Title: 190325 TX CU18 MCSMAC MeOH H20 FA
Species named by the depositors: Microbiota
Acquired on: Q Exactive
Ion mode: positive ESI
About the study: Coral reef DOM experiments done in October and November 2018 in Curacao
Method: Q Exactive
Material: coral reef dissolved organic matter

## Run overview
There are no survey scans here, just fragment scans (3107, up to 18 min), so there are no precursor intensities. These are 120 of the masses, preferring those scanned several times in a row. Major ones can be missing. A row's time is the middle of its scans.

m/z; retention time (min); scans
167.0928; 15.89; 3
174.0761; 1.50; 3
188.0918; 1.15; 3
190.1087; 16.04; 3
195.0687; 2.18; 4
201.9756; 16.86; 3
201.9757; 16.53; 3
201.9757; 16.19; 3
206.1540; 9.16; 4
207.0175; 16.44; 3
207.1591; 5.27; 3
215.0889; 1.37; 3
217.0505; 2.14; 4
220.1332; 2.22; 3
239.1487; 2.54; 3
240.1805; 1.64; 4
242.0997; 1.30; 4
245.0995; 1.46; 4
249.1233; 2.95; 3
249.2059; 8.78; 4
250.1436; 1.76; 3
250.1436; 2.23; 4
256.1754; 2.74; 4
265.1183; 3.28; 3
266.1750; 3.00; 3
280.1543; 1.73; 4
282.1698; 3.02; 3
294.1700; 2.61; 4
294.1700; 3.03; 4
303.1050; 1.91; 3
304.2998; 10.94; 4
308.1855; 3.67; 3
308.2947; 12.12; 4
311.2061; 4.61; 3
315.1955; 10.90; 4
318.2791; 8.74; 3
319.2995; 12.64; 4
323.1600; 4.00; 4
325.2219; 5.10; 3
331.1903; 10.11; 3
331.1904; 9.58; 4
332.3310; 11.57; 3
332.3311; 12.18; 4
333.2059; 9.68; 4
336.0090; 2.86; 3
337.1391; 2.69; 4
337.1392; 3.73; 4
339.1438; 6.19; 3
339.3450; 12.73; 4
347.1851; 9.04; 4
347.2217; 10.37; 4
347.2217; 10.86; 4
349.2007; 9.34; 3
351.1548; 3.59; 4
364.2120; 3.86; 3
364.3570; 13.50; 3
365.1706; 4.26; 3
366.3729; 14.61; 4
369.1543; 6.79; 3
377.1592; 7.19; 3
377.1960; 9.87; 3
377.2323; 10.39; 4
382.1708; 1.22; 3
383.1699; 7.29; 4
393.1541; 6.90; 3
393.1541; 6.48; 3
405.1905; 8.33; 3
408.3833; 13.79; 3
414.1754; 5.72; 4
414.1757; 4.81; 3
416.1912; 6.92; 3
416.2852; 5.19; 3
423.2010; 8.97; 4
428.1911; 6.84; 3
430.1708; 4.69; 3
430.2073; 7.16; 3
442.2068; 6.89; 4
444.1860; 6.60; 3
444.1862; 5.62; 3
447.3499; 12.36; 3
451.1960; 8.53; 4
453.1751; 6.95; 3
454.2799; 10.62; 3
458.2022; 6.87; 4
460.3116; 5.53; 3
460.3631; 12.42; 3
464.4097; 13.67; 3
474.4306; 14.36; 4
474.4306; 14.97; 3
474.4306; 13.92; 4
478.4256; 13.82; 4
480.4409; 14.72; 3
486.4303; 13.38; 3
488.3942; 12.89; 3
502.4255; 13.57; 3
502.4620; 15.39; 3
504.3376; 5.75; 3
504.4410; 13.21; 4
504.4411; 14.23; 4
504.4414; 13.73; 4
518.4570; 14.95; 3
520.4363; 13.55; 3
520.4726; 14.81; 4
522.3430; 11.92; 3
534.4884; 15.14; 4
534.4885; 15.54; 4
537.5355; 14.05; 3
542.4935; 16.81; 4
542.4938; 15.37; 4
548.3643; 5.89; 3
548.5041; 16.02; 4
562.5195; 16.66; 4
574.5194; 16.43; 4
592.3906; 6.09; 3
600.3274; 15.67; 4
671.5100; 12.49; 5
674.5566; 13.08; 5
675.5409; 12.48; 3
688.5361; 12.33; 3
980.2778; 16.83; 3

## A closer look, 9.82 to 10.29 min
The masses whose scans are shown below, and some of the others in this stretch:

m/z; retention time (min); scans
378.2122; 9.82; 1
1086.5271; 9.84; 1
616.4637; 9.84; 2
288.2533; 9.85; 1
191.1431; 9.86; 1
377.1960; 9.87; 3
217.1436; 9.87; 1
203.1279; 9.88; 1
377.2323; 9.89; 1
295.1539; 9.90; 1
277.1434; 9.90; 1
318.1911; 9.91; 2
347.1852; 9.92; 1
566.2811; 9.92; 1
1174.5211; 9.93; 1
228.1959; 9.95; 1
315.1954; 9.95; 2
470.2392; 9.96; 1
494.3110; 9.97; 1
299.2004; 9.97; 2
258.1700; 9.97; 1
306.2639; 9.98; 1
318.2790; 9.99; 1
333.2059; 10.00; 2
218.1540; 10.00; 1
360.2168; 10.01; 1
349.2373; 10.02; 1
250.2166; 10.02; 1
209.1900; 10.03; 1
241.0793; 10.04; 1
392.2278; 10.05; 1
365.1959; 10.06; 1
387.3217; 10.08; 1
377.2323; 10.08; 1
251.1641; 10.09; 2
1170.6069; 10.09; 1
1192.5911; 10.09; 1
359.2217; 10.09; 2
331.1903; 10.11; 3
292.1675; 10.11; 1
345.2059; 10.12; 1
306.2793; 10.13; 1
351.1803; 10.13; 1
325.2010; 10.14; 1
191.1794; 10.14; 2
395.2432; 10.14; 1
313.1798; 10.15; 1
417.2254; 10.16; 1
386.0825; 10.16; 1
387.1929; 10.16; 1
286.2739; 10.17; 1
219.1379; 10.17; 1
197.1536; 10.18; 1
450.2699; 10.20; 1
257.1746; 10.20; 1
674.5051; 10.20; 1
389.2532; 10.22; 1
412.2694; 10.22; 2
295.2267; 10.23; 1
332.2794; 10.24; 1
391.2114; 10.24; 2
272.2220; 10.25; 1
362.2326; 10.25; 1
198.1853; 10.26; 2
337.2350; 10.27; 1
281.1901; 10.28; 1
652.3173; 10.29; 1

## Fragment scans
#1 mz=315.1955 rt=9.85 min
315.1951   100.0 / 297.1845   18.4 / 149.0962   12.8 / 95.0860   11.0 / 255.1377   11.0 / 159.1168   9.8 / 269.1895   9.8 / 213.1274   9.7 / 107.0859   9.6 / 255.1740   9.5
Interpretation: The ion is C20H27O3+.
Peak assignments: 95.0860: C7H11+; 107.0859: C8H11+; 149.0962: C10H13O+; 159.1168: C12H15+; 213.1274: C15H17O+; 255.1377: C17H19O2+ (C3H8O lost); 255.1740: C18H23O+ (C2H4O2 lost); 315.1951: C20H27O3+ precursor

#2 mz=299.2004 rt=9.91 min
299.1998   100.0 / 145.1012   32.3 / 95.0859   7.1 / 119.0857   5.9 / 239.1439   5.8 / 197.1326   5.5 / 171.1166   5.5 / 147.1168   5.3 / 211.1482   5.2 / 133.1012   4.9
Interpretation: The ion is C20H27O2+.
Peak assignments: 95.0859: C7H11+; 119.0857: C9H11+; 133.1012: C10H13+; 145.1012: C11H13+; 147.1168: C11H15+; 171.1166: C13H15+; 197.1326: C15H17+; 211.1482: C16H19+ (C4H8O2 lost); 239.1439: C17H19O+ (C3H8O lost); 299.1998: C20H27O2+ precursor

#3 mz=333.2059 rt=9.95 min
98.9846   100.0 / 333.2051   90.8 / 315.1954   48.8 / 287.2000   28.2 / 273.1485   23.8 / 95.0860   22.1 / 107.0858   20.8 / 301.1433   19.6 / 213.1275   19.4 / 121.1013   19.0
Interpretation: The ion is C20H29O4+.
Peak assignments: 95.0860: C7H11+; 107.0858: C8H11+; 121.1013: C9H13+; 213.1275: C15H17O+; 273.1485: C17H21O3+ (C3H8O lost); 315.1954: C20H27O3+ (H2O lost); 333.2051: C20H29O4+ precursor

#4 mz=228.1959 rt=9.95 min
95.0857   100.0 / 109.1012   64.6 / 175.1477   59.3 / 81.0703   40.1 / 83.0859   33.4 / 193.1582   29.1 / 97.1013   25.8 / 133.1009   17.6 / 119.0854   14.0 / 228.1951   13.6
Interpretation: The ion is C13H26NO2+. Class: Fatty Acyls.
Peak assignments: 81.0703: C6H9+; 83.0859: C6H11+; 95.0857: C7H11+; 97.1013: C7H13+; 109.1012: C8H13+; 119.0854: C9H11+; 133.1009: C10H13+; 175.1477: C13H19+ (2 H2O + NH3 lost); 193.1582: C13H21O+ (H2O + NH3 lost); 228.1951: C13H26NO2+ precursor

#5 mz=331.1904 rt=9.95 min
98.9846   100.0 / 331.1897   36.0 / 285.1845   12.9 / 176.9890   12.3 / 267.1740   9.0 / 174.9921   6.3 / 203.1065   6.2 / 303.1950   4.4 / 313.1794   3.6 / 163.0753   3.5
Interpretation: The ion is C20H27O4+. Some main peaks are unassigned, so the spectrum may be mixed.

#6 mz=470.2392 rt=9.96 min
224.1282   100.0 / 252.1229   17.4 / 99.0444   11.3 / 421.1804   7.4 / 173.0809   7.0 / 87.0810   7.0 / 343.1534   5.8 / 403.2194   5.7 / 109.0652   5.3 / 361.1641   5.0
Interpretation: By mass alone: 109.0652 C7H9O+, 99.0444 C5H7O2+, 87.0810 C5H11O+.

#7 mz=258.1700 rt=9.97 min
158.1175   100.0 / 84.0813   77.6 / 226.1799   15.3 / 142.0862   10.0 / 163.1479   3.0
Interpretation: Ion C13H24NO4+, likely [M+H]+ of C13H23NO4; structure open.
Peak assignments: 84.0813: C5H10N+; 142.0862: C7H12NO2+; 158.1175: C8H16NO2+

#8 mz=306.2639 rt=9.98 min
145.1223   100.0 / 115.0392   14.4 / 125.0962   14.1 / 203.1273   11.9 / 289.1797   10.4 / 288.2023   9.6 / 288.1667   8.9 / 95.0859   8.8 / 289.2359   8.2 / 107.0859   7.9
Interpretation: Tentative composition C16H36NO4+.
Peak assignments: 95.0859: C7H11+; 107.0859: C8H11+; 115.0392: C5H7O3+; 125.0962: C8H13O+; 145.1223: C8H17O2+

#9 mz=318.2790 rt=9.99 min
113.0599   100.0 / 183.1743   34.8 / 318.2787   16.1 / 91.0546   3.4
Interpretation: Tentative composition C21H36NO+. Some main peaks are unassigned, so the spectrum may be mixed.

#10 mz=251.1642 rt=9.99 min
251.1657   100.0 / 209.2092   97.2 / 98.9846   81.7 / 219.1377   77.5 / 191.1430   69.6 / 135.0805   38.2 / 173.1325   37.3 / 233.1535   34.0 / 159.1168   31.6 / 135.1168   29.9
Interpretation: Ion C15H23O3+, likely [M+H]+ of C15H22O3; structure open.
Peak assignments: 135.0805: C9H11O+; 135.1168: C10H15+; 159.1168: C12H15+ (C3H8O3 lost); 173.1325: C13H17+ (C2H6O3 lost); 191.1430: C13H19O+ (C2H4O2 lost); 219.1377: C14H19O2+ (CH4O lost); 233.1535: C15H21O2+ (H2O lost); 251.1657: C15H23O3+ precursor

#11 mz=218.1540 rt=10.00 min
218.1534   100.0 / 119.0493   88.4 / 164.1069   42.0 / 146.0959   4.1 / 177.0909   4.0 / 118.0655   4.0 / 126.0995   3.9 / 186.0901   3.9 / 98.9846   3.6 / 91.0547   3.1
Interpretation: Ion C14H20NO+, likely [M+H]+ of C14H19NO; structure open. Class: Benzene and substituted derivatives.
Peak assignments: 118.0655: C8H8N+; 119.0493: C8H7O+ (C6H13N lost); 146.0959: C10H12N+ (C4H8O lost); 164.1069: C10H14NO+ (C4H6 lost); 218.1534: C14H20NO+ precursor

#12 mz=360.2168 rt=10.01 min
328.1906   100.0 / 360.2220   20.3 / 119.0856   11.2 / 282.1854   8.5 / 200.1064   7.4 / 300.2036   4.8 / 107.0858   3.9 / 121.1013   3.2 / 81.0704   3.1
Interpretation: The ion is C21H30NO4+.
Peak assignments: 119.0856: C9H11+; 282.1854: C19H24NO+ (C2H6O3 lost); 328.1906: C20H26NO3+ (CH4O lost); 360.2220: C21H30NO4+ precursor

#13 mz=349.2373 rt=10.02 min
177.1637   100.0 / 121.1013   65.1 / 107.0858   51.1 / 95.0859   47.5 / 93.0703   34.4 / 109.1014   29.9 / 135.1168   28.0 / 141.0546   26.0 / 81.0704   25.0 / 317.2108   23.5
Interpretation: The ion is C21H33O4+.
Peak assignments: 81.0704: C6H9+; 93.0703: C7H9+; 95.0859: C7H11+; 107.0858: C8H11+; 109.1014: C8H13+; 121.1013: C9H13+; 135.1168: C10H15+; 141.0546: C7H9O3+; 177.1637: C13H21+

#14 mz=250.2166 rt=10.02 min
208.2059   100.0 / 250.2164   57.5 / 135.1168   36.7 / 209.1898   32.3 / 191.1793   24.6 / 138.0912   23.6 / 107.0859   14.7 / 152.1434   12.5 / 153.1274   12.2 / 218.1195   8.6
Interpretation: The ion is C16H28NO+.
Peak assignments: 107.0859: C8H11+; 135.1168: C10H15+; 138.0912: C8H12NO+; 152.1434: C10H18N+ (C6H10O lost); 153.1274: C10H17O+ (C6H11N lost); 191.1793: C14H23+ (C2H5NO lost); 208.2059: C14H26N+ (C2H2O lost); 209.1898: C14H25O+ (C2H3N lost); 250.2164: C16H28NO+ precursor

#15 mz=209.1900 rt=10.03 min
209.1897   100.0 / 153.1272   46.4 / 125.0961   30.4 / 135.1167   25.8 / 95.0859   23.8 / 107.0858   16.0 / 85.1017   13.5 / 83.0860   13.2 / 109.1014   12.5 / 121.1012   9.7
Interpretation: The ion is C14H25O+.
Peak assignments: 83.0860: C6H11+; 85.1017: C6H13+; 95.0859: C7H11+; 107.0858: C8H11+; 109.1014: C8H13+; 121.1012: C9H13+ (C5H12O lost); 125.0961: C8H13O+ (C6H12 lost); 135.1167: C10H15+ (C4H10O lost); 153.1272: C10H17O+ (C4H8 lost); 209.1897: C14H25O+ precursor

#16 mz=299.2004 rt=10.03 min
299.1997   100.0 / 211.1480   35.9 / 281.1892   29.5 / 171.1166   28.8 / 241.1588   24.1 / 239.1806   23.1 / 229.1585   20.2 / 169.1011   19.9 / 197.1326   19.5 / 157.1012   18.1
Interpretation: The ion is C20H27O2+.
Peak assignments: 157.1012: C12H13+; 169.1011: C13H13+; 171.1166: C13H15+; 197.1326: C15H17+; 211.1480: C16H19+ (C4H8O2 lost); 229.1585: C16H21O+ (C4H6O lost); 239.1806: C18H23+ (C2H4O2 lost); 241.1588: C17H21O+ (C3H6O lost); 299.1997: C20H27O2+ precursor

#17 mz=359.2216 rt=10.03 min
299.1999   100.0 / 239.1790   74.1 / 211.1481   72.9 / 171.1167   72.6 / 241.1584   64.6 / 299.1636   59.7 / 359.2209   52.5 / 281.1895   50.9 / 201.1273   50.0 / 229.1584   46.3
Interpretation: The ion is C22H31O4+.
Peak assignments: 171.1167: C13H15+; 201.1273: C14H17O+; 211.1481: C16H19+; 229.1584: C16H21O+; 239.1790: C18H23+; 241.1584: C17H21O+; 359.2209: C22H31O4+ precursor

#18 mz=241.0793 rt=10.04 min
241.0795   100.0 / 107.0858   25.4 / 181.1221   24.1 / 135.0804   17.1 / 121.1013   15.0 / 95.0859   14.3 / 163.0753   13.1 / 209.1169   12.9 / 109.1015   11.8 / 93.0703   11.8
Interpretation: No confident match or formula.

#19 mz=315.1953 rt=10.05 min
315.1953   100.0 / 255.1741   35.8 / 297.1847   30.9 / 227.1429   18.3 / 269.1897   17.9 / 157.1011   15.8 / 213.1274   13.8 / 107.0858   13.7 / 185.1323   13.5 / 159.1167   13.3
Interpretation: The ion is C20H27O3+.
Peak assignments: 107.0858: C8H11+; 157.1011: C12H13+; 159.1167: C12H15+; 185.1323: C14H17+; 213.1274: C15H17O+; 227.1429: C16H19O+ (C4H8O2 lost); 255.1741: C18H23O+ (C2H4O2 lost); 269.1897: C19H25O+ (CH2O2 lost); 297.1847: C20H25O2+ (H2O lost); 315.1953: C20H27O3+ precursor

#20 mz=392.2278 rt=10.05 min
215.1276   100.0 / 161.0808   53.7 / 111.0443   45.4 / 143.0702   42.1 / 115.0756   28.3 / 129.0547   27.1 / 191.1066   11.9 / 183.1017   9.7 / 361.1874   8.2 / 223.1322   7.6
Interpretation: Ion C18H34NO8+, likely [M+NH4]+ of C18H30O8; structure open.
Chance of each structure for C18H30O8 [M+NH4]+: COC(=O)CCCCC(=O)OCCCCOC(=O)CCCCC(=O)OC: 0.31; not listed: 0.69
Peak assignments: 111.0443: C6H7O2+; 115.0756: C6H11O2+; 129.0547: C6H9O3+; 143.0702: C7H11O3+; 161.0808: C7H13O4+; 183.1017: C10H15O3+; 191.1066: C12H15O2+; 215.1276: C11H19O4+; 361.1874: C17H29O8+ (CH5N lost)

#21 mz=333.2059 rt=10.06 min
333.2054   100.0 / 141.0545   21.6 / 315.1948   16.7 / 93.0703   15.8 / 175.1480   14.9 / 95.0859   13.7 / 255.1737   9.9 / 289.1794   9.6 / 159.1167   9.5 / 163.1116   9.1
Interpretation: The ion is C20H29O4+.
Peak assignments: 93.0703: C7H9+; 95.0859: C7H11+; 141.0545: C7H9O3+; 159.1167: C12H15+; 163.1116: C11H15O+; 175.1480: C13H19+; 333.2054: C20H29O4+ precursor

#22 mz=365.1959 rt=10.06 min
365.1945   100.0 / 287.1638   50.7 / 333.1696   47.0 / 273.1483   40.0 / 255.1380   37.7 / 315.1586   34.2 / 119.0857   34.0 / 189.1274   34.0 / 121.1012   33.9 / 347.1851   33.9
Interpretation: The ion is C20H29O6+.
Peak assignments: 119.0857: C9H11+; 121.1012: C9H13+; 189.1274: C13H17O+; 255.1380: C17H19O2+; 273.1483: C17H21O3+ (C3H8O3 lost); 287.1638: C18H23O3+ (C2H6O3 lost); 333.1696: C19H25O5+ (CH4O lost); 347.1851: C20H27O5+ (H2O lost); 365.1945: C20H29O6+ precursor

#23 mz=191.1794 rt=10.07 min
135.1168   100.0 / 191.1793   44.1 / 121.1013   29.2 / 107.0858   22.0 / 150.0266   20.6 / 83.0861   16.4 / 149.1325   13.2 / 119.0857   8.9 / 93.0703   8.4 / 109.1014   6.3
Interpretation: The ion is C14H23+.
Peak assignments: 83.0861: C6H11+; 93.0703: C7H9+ (C7H14 lost); 107.0858: C8H11+ (C6H12 lost); 109.1014: C8H13+ (C6H10 lost); 119.0857: C9H11+ (C5H12 lost); 121.1013: C9H13+ (C5H10 lost); 135.1168: C10H15+ (C4H8 lost); 149.1325: C11H17+ (C3H6 lost); 191.1793: C14H23+ precursor

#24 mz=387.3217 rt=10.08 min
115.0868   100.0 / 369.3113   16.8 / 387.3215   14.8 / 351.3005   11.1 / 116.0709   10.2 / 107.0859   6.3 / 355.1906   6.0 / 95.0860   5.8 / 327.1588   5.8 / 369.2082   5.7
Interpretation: [M+H]+ of C21H42N2O4; a weak lead is 3-hydroxyhexadecanoyl ornithine, CCCCCCCCCCCCCC(O)CC(=O)NC(CCCN)C(=O)O or something close to it. Class: Carboxylic acids and derivatives.
Peak assignments: 95.0860: C7H11+; 107.0859: C8H11+; 115.0868: C5H11N2O+; 116.0709: C5H10NO2+; 351.3005: C21H39N2O2+ (2 H2O lost); 369.3113: C21H41N2O3+ (H2O lost); 387.3215: C21H43N2O4+ precursor

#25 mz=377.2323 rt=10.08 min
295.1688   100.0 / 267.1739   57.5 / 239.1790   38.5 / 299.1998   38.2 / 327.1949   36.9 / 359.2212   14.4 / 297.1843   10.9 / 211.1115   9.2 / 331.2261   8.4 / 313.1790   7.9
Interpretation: Ion C22H33O5+, likely [M+H]+ of C22H32O5; structure open.

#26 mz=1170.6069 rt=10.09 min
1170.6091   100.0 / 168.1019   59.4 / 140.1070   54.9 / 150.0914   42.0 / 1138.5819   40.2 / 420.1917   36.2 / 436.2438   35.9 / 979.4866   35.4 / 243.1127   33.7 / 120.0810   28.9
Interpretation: Mass differences fit CH4O to 1138.5819. By mass alone: 150.0914 C9H12NO+, 140.1070 C8H14NO+, 120.0810 C8H10N+.

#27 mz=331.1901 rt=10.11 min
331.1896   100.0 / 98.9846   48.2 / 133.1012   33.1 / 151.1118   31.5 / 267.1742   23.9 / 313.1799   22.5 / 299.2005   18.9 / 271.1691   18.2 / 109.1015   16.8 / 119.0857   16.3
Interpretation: The ion is C20H27O4+.
Peak assignments: 109.1015: C8H13+; 119.0857: C9H11+; 133.1012: C10H13+; 151.1118: C10H15O+; 267.1742: C19H23O+ (CH2O2 + H2O lost); 271.1691: C18H23O2+ (C2H4O2 lost); 313.1799: C20H25O3+ (H2O lost); 331.1896: C20H27O4+ precursor

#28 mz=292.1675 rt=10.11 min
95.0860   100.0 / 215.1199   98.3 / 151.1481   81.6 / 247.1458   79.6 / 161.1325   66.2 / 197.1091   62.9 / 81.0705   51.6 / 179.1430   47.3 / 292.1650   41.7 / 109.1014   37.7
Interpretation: Mass differences fit CH3NO to 247.1458, C2H8NO4P to 151.1481. By mass alone: 161.1325 C12H17+, 151.1481 C11H19+, 109.1014 C8H13+, 95.0860 C7H11+, 81.0705 C6H9+.

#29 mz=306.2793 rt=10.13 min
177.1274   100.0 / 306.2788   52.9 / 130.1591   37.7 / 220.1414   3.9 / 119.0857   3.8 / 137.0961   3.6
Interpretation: Ion C20H36NO+, likely [M+H]+ of C20H35NO; structure open. Class: Benzene and substituted derivatives.
Chance of each structure for C20H35NO [M+H]+: 2-tert-butyl-6-[(dibutylamino)methyl]-4-methylphenol, CCCCN(CCCC)Cc1cc(C)cc(C(C)(C)C)c1O: 0.34; 2-tert-butyl-4-[(dibutylamino)methyl]-6-methylphenol, CCCCN(CCCC)Cc1cc(C)c(O)c(C(C)(C)C)c1: 0.04; not listed: 0.62
Peak assignments: 130.1591: C8H20N+; 177.1274: C12H17O+; 306.2788: C20H36NO+ precursor

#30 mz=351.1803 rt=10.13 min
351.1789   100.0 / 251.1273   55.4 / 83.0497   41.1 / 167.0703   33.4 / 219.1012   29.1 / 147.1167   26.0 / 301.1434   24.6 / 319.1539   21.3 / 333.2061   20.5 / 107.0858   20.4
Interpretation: Mass differences fit CH4O to 319.1539. By mass alone: 147.1167 C11H15+, 107.0858 C8H11+, 83.0497 C5H7O+.

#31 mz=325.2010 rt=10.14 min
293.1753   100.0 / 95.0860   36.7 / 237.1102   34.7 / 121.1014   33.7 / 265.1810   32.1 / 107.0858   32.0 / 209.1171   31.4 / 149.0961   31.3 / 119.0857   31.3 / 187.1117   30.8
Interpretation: The ion is C18H29O5+.
Chance of each structure for C18H28O5 [M+H]+: CC(C)C1C(=O)OC2OC3(C)CCC4C(C)CCC1(C)C24OO3: 0.06; CC1=C(CCCO)OC2OC3(C)CCC4C(C)CCC1C24OO3: 0.05; CCCCC1C(=O)OC2OC3(C)CCC4C(C)CCC1C24OO3: 0.05; CC(C)CC1C(=O)OC2OC3(C)CCC4C(C)CCC1C24OO3: 0.04; Hymeglusin, CC(=CC(=O)O)C=C(C)CC(C)CCCCC1OC(=O)C1CO: 0.04; not listed: 0.76
Peak assignments: 95.0860: C7H11+; 107.0858: C8H11+; 119.0857: C9H11+; 121.1014: C9H13+; 149.0961: C10H13O+; 209.1171: C12H17O3+; 265.1810: C16H25O3+ (C2H4O2 lost); 293.1753: C17H25O4+ (CH4O lost)

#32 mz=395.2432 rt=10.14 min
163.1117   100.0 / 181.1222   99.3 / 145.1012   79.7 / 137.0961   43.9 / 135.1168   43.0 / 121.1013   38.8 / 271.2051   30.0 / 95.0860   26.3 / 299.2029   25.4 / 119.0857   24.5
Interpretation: Ion C22H35O6+, likely [M+H]+ of C22H34O6; structure open.
Peak assignments: 95.0860: C7H11+; 119.0857: C9H11+; 121.1013: C9H13+; 135.1168: C10H15+; 137.0961: C9H13O+; 145.1012: C11H13+; 163.1117: C11H15O+; 181.1222: C11H17O2+

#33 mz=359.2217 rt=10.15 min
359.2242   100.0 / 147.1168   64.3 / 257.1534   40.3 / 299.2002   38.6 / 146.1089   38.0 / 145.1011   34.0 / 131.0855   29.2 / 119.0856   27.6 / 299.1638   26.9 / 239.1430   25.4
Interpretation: The ion is C22H31O4+.
Peak assignments: 119.0856: C9H11+; 131.0855: C10H11+; 145.1011: C11H13+; 146.1089: C11H14+•; 147.1168: C11H15+; 239.1430: C17H19O+; 257.1534: C17H21O2+; 359.2242: C22H31O4+ precursor

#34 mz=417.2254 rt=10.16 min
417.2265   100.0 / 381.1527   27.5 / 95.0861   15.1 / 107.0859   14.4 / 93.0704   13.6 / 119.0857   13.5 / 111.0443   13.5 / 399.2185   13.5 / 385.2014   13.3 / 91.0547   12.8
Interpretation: Appears at about the same time as scan 32, and together they fit one molecule, C22H34O6, as [M+H]+ there and [M+Na]+ here. So this ion is probably C22H34NaO6+.
Peak assignments: 91.0547: C7H7+; 93.0704: C7H9+; 95.0861: C7H11+; 107.0859: C8H11+; 111.0443: C6H7O2+; 119.0857: C9H11+; 417.2265: C22H34NaO6+ precursor

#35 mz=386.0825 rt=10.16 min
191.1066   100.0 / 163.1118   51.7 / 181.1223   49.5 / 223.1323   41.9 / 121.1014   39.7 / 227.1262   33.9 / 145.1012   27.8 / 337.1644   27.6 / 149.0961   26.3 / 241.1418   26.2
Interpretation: By mass alone: 163.1118 C11H15O+, 149.0961 C10H13O+, 145.1012 C11H13+, 121.1014 C9H13+.

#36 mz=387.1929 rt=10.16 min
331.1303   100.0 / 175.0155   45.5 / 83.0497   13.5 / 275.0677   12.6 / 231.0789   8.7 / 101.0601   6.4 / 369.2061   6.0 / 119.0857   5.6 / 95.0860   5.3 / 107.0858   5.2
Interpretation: Mass differences fit C4H8 to 331.1303. By mass alone: 119.0857 C9H11+, 107.0858 C8H11+, 101.0601 C5H9O2+, 95.0860 C7H11+, 83.0497 C5H7O+. Formula candidates: C19H32O6P+, score 0.44.

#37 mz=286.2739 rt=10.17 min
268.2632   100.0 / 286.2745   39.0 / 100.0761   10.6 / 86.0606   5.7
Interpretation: Ion C17H36NO2+, likely [M+H]+ of C17H35NO2; structure open.
Peak assignments: 86.0606: C4H8NO+; 100.0761: C5H10NO+; 268.2632: C17H34NO+ (H2O lost); 286.2745: C17H36NO2+ precursor

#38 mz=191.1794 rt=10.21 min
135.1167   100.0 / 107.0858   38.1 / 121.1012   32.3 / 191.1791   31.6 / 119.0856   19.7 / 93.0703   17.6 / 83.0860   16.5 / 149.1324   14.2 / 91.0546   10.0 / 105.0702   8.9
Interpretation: The ion is C14H23+. Possibly formed in the source.
Peak assignments: 83.0860: C6H11+; 91.0546: C7H7+; 93.0703: C7H9+ (C7H14 lost); 105.0702: C8H9+ (C6H14 lost); 107.0858: C8H11+ (C6H12 lost); 119.0856: C9H11+ (C5H12 lost); 121.1012: C9H13+ (C5H10 lost); 135.1167: C10H15+ (C4H8 lost); 149.1324: C11H17+ (C3H6 lost); 191.1791: C14H23+ precursor

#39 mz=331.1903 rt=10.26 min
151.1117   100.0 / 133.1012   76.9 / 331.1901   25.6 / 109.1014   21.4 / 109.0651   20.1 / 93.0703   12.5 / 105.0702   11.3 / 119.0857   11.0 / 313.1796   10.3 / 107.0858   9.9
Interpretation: The ion is C20H27O4+.
Peak assignments: 93.0703: C7H9+; 105.0702: C8H9+; 107.0858: C8H11+; 109.0651: C7H9O+; 109.1014: C8H13+; 119.0857: C9H11+; 133.1012: C10H13+; 151.1117: C10H15O+; 313.1796: C20H25O3+ (H2O lost); 331.1901: C20H27O4+ precursor

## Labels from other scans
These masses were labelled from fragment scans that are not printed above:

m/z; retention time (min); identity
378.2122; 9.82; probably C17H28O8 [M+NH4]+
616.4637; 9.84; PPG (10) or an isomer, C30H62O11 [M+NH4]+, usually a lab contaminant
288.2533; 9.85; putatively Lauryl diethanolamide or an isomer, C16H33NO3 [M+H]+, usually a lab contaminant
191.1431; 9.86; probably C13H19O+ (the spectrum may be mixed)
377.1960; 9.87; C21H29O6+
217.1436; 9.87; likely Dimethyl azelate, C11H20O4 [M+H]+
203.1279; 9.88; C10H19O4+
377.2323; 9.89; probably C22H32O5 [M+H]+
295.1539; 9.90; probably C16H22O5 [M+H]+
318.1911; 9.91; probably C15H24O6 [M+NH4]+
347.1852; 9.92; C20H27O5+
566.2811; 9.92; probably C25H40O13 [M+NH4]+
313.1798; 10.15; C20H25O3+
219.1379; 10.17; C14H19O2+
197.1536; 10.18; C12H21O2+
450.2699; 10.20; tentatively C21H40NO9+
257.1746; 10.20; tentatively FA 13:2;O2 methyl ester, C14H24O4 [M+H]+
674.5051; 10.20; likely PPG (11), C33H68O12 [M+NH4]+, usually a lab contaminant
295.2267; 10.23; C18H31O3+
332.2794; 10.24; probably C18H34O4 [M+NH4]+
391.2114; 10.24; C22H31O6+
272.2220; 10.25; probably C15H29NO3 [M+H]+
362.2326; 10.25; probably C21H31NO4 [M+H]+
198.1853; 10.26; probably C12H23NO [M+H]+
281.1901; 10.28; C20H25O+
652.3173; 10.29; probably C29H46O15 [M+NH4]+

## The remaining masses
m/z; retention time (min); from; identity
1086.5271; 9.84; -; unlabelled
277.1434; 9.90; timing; probably [M+H-H2O]+ of the molecule that gives 295.1539 (C16H22O5)
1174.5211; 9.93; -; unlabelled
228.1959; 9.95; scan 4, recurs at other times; C13H26NO2+ (perhaps background, or a peak's tail)
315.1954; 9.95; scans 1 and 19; C20H27O3+
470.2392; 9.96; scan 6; unlabelled
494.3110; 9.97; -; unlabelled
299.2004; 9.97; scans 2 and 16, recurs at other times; C20H27O2+ (perhaps background, or a peak's tail)
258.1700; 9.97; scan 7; probably C13H23NO4 [M+H]+
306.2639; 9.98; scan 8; tentatively C16H36NO4+
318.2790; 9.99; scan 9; tentatively C21H36NO+ (the spectrum may be mixed)
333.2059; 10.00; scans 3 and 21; C20H29O4+
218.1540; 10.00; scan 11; probably C14H19NO [M+H]+
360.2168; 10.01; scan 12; C21H30NO4+
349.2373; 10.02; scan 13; C21H33O4+
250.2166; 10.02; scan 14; C16H28NO+
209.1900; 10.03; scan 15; C14H25O+
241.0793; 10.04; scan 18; unlabelled
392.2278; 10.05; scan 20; probably C18H30O8 [M+NH4]+
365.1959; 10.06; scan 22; C20H29O6+
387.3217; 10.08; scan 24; tentatively 3-hydroxyhexadecanoyl ornithine or an isomer, C21H42N2O4 [M+H]+
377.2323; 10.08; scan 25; probably C22H32O5 [M+H]+
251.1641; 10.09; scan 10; probably C15H22O3 [M+H]+
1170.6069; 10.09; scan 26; unlabelled
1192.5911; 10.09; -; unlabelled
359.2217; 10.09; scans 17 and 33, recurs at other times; C22H31O4+ (perhaps background, or a peak's tail)
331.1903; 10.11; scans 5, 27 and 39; probably C20H27O4+ (the spectrum may be mixed)
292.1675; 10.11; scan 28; unlabelled
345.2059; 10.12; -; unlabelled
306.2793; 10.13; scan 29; probably C20H35NO [M+H]+
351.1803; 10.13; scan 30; unlabelled
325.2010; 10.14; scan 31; C18H29O5+
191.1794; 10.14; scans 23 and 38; C14H23+
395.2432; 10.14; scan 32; probably C22H34O6 [M+H]+
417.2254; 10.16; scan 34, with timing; probably [M+Na]+ of the molecule that gives 395.2432 (C22H34O6)
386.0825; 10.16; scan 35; unlabelled
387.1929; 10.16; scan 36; unlabelled
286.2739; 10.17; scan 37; probably C17H35NO2 [M+H]+
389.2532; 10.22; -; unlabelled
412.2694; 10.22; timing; probably [M+NH4]+ of the molecule that gives 395.2432 (C22H34O6)
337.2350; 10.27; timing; probably [M+Na]+ of the molecule that gives 332.2794 (C18H34O4)

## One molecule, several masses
- At 9.90 min, 2 masses probably come from one molecule, C16H22O5: 295.1539 [M+H]+ and 277.1434 [M+H-H2O]+.
- At 10.14 min, 3 masses probably come from one molecule, C22H34O6: 395.2432 [M+H]+, 417.2254 [M+Na]+ and 412.2694 [M+NH4]+.
- At 10.24 min, 2 masses probably come from one molecule, C18H34O4: 332.2794 [M+NH4]+ and 337.2350 [M+Na]+.